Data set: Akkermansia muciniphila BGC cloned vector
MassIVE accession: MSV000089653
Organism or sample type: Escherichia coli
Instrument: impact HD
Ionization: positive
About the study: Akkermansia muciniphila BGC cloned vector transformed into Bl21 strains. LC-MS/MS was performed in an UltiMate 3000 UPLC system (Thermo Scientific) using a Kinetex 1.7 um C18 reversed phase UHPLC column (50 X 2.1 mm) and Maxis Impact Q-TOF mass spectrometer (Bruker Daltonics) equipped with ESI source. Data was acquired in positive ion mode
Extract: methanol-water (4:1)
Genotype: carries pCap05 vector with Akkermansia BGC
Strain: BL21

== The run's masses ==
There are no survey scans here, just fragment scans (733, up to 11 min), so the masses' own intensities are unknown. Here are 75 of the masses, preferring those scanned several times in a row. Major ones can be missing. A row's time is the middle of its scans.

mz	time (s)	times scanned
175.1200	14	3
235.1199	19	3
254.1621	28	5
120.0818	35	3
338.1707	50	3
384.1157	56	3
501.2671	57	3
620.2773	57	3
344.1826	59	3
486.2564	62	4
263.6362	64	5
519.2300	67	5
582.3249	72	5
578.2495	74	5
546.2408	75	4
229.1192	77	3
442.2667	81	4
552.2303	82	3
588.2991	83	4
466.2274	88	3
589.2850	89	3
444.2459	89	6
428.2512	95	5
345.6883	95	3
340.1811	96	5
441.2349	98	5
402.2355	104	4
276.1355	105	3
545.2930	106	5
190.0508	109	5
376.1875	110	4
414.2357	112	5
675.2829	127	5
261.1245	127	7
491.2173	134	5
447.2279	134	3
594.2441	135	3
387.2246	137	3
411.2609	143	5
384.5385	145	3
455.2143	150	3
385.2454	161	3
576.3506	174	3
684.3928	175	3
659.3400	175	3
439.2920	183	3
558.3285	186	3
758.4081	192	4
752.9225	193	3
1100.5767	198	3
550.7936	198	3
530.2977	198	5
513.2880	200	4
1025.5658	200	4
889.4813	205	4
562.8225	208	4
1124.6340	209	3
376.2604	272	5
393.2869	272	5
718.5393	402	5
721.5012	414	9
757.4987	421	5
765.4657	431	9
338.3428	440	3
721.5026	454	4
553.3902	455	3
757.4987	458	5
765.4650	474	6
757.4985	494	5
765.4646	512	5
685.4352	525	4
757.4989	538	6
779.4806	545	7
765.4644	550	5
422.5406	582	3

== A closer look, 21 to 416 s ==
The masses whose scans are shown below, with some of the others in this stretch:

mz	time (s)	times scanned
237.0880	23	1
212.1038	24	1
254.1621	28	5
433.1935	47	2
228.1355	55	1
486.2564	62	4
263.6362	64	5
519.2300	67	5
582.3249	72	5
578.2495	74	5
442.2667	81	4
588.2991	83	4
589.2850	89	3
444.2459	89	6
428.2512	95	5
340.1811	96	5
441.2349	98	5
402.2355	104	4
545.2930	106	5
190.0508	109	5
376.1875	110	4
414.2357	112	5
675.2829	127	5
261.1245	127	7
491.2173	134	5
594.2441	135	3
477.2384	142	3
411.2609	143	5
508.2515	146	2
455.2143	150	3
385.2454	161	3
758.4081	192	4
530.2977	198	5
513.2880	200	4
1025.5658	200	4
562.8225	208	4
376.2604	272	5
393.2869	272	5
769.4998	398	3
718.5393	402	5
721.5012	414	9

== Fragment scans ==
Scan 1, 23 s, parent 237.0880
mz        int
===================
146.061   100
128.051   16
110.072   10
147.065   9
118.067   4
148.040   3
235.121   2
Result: C11H13N2O4+; most likely C11H12N2O4 as [M+H]+. No structure assigned. Confidence 0.73.
Chance of each structure for C11H12N2O4 [M+H]+: 3-(3-hydroxy-2-oxo-2,3-dihydro-1H-indol-3-yl)-alanine, NC(CC1(O)C(=O)Nc2ccccc21)C(=O)O: 0.22; Formylkynurenine, NC(CC(=O)c1ccccc1NC=O)C(=O)O: 0.11; other: 0.67
Peak assignments: 128.051 C9H6N+; 146.061 C9H8NO+ (loss of C2H5NO3)

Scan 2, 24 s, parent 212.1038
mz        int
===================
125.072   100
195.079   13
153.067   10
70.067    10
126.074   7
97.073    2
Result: Ion formula C9H14N3O3+; adduct and structure open. Confidence 0.94. Class: Carboxylic acids and derivatives. A better scan would help confirm this.
Peak assignments: 125.072 C6H9N2O+ (loss of C3H5NO2); 153.067 C7H9N2O2+ (loss of C2H5NO)

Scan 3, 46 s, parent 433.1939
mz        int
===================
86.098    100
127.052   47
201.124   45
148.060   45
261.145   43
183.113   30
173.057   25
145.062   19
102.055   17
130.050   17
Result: C17H29N4O9+; most likely C17H28N4O9 as [M+H]+. No structure assigned. Confidence 0.98. Class: Polypeptides.
Chance of each structure for C17H28N4O9 [M+H]+: CC(C)CC(NC(=O)C(CC(=O)O)NC(=O)CN)C(=O)NC(CCC(=O)O)C(=O)O (in silico): 0.15; other: 0.85
Peak assignments: 102.055 C4H8NO2+; 127.052 C5H7N2O2+; 130.050 C5H8NO3+; 148.060 C5H10NO4+; 173.057 C6H9N2O4+; 183.113 C9H15N2O2+; 201.124 C9H17N2O3+; 261.145 C11H21N2O5+

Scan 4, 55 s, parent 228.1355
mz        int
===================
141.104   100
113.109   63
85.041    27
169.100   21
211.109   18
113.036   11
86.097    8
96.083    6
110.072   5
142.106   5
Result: C10H18N3O3+; most likely C10H17N3O3 as [M+H]+. No structure assigned. Confidence 0.87.
Chance of each structure for C10H17N3O3 [M+H]+: Cordycedipeptide A, CCC(C)C1NC(=O)C(CC(N)=O)NC1=O: 0.39; CC(C)CC1NC(=O)C(CC(N)=O)NC1=O: 0.20; other: 0.41
Peak assignments: 85.041 C3H5N2O+; 86.097 C5H12N+; 110.072 C5H8N3+; 113.036 C4H5N2O2+; 141.104 C7H13N2O+ (loss of C3H5NO2); 211.109 C10H15N2O3+ (loss of NH3)

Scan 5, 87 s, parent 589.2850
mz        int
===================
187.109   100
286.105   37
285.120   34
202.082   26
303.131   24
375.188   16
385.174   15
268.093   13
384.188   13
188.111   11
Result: Ion formula probably C24H41N6O11+. Confidence 0.55.
Peak assignments: 187.109 C8H15N2O3+; 202.082 C7H12N3O4+; 286.105 C11H16N3O6+

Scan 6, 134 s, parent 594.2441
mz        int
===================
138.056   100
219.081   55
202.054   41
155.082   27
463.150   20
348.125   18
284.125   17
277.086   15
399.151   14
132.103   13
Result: C23H40N5O11S+; most likely C23H39N5O11S as [M+H]+. No structure assigned. Confidence 0.93.
Peak assignments: 132.103 C6H14NO2+; 138.056 C7H8NO2+; 155.082 C7H11N2O2+; 202.054 C8H12NO3S+; 284.125 C12H18N3O5+; 463.150 C17H27N4O9S+

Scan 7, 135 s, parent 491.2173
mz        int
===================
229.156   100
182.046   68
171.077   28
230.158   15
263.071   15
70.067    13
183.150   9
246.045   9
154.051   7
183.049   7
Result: C20H35N4O8S+; most likely C20H34N4O8S as [M+H]+. No structure assigned. Confidence 0.98. Class: Polypeptides.
Peak assignments: 154.051 C7H8NO3+; 171.077 C7H11N2O3+; 182.046 C8H8NO4+; 183.150 C10H19N2O+; 229.156 C11H21N2O3+; 246.045 C9H12NO5S+

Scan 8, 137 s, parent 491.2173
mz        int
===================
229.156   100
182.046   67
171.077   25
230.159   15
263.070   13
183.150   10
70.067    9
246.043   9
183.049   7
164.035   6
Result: C20H35N4O8S+; most likely C20H34N4O8S as [M+H]+. No structure assigned. Confidence 0.98. Class: Polypeptides.
Peak assignments: 164.035 C8H6NO3+; 171.077 C7H11N2O3+; 182.046 C8H8NO4+; 183.150 C10H19N2O+; 229.156 C11H21N2O3+; 246.043 C9H12NO5S+

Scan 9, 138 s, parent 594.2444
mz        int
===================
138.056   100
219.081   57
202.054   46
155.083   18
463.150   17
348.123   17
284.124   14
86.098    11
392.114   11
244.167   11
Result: C23H40N5O11S+; most likely C23H39N5O11S as [M+H]+. No structure assigned. Confidence 0.92.
Peak assignments: 86.098 C5H12N+; 138.056 C7H8NO2+; 155.083 C7H11N2O2+; 202.054 C8H12NO3S+; 244.167 C11H22N3O3+; 348.123 C13H22N3O6S+; 392.114 C14H22N3O8S+; 463.150 C17H27N4O9S+

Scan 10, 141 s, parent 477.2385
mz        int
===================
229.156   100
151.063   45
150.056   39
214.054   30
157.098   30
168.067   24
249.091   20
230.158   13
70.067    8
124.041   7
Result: C20H37N4O7S+; most likely C20H36N4O7S as [M+H]+. No structure assigned. Confidence 0.90. Class: Polypeptides.
Chance of each structure for C20H36N4O7S [M+H]+: CCC(C)C(NC(=O)C1CCCN1C(=O)C(CCS(C)=O)NC(=O)C(N)C(C)O)C(=O)O (in silico): 0.08; CC(C)CC(NC(=O)C1CCCN1C(=O)C(CCS(C)=O)NC(=O)C(N)C(C)O)C(=O)O (in silico): 0.03; other: 0.89
Peak assignments: 124.041 C6H6NO2+; 150.056 C8H8NO2+; 151.063 C8H9NO2+•; 157.098 C7H13N2O2+; 168.067 C8H10NO3+; 214.054 C9H12NO3S+; 229.156 C11H21N2O3+

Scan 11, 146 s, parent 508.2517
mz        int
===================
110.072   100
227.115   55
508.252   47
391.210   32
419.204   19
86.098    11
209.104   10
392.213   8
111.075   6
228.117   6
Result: C22H34N7O7+; most likely C22H33N7O7 as [M+H]+. No structure assigned. Confidence 0.93. Class: Polypeptides.
Chance of each structure for C22H33N7O7 [M+H]+: CCC(C)C(NC(=O)CNC(=O)C1CCC(=O)N1)C(=O)NC(Cc1cnc[nH]1)C(=O)NC(C)C(=O)O (in silico): 0.21; other: 0.79
Peak assignments: 86.098 C5H12N+; 110.072 C5H8N3+; 209.104 C9H13N4O2+; 227.115 C9H15N4O3+; 391.210 C18H27N6O4+; 419.204 C19H27N6O5+ (loss of C3H7NO2); 508.252 C22H34N7O7+ (precursor)

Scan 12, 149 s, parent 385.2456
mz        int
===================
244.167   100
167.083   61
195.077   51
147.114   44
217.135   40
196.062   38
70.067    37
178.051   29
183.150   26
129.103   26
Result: C18H33N4O5+; most likely C18H32N4O5 as [M+H]+. No structure assigned. Confidence 0.96.
Peak assignments: 129.103 C6H13N2O+; 147.114 C6H15N2O2+; 167.083 C8H11N2O2+; 178.051 C9H8NO3+; 183.150 C10H19N2O+; 195.077 C9H11N2O3+; 196.062 C9H10NO4+; 244.167 C11H22N3O3+

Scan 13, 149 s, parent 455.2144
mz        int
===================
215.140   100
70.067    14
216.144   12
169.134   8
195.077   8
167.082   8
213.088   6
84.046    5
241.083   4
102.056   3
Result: Ion formula C20H31N4O8+; adduct and structure open. Confidence 0.99. Class: Polypeptides.
Peak assignments: 167.082 C8H11N2O2+; 169.134 C9H17N2O+; 195.077 C9H11N2O3+; 213.088 C9H13N2O4+; 215.140 C10H19N2O3+

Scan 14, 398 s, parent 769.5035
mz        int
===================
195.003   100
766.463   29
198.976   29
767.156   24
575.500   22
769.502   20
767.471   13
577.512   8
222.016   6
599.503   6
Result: Ion formula probably C40H75NaO10P+.
Peak assignments: 195.003 C3H9NaO6P+; 769.502 C40H75NaO10P+ (precursor)

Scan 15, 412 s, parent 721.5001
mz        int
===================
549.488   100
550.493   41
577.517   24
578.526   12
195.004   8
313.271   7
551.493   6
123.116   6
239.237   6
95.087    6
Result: Ion formula probably C38H74O10P+.
Peak assignments: 95.087 C7H11+; 123.116 C9H15+; 239.237 C16H31O+; 549.488 C35H65O4+

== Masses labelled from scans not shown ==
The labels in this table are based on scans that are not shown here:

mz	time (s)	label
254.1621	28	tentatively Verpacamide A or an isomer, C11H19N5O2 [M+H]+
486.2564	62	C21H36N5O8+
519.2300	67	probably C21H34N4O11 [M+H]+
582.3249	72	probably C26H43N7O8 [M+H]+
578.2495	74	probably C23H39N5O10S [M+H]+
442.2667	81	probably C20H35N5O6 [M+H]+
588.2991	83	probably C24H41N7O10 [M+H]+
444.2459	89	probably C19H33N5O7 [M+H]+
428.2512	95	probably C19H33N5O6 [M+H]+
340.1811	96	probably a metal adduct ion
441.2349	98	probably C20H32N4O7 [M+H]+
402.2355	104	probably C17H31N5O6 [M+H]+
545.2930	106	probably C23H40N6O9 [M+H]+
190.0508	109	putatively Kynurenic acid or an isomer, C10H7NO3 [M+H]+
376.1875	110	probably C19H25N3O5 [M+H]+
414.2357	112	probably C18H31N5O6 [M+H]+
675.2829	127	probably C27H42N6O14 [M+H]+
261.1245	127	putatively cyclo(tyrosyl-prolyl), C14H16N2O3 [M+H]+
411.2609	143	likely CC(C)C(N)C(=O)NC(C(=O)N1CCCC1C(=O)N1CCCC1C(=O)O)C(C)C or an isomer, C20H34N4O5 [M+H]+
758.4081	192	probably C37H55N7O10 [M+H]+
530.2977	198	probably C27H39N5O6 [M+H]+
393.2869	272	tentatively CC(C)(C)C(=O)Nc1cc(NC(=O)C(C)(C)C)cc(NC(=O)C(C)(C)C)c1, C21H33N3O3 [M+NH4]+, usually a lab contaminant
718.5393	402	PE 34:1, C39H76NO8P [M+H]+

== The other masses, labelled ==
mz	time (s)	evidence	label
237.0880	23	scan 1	probably C11H12N2O4 [M+H]+
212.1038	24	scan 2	probably C9H14N3O3+
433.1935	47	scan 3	probably C17H28N4O9 [M+H]+
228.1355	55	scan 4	probably C10H17N3O3 [M+H]+
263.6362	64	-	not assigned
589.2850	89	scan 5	tentatively C24H41N6O11+
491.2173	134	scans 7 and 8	probably C20H34N4O8S [M+H]+
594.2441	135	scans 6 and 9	probably C23H39N5O11S [M+H]+
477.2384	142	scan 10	probably C20H36N4O7S [M+H]+
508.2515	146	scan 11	probably C22H33N7O7 [M+H]+
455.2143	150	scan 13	C20H31N4O8+
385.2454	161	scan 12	probably C18H32N4O5 [M+H]+
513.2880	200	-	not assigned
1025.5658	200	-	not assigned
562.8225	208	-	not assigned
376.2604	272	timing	probably [M+H]+ of the molecule that gives 393.2869 (C21H33N3O3), usually a lab contaminant
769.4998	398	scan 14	tentatively C40H75NaO10P+
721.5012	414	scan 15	tentatively C38H74O10P+

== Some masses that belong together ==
- At 272 s, 2 masses probably come from one molecule, tentatively CC(C)(C)C(=O)Nc1cc(NC(=O)C(C)(C)C)cc(NC(=O)C(C)(C)C)c1 (C21H33N3O3), usually a lab contaminant: 393.2869 [M+NH4]+ and 376.2604 [M+H]+.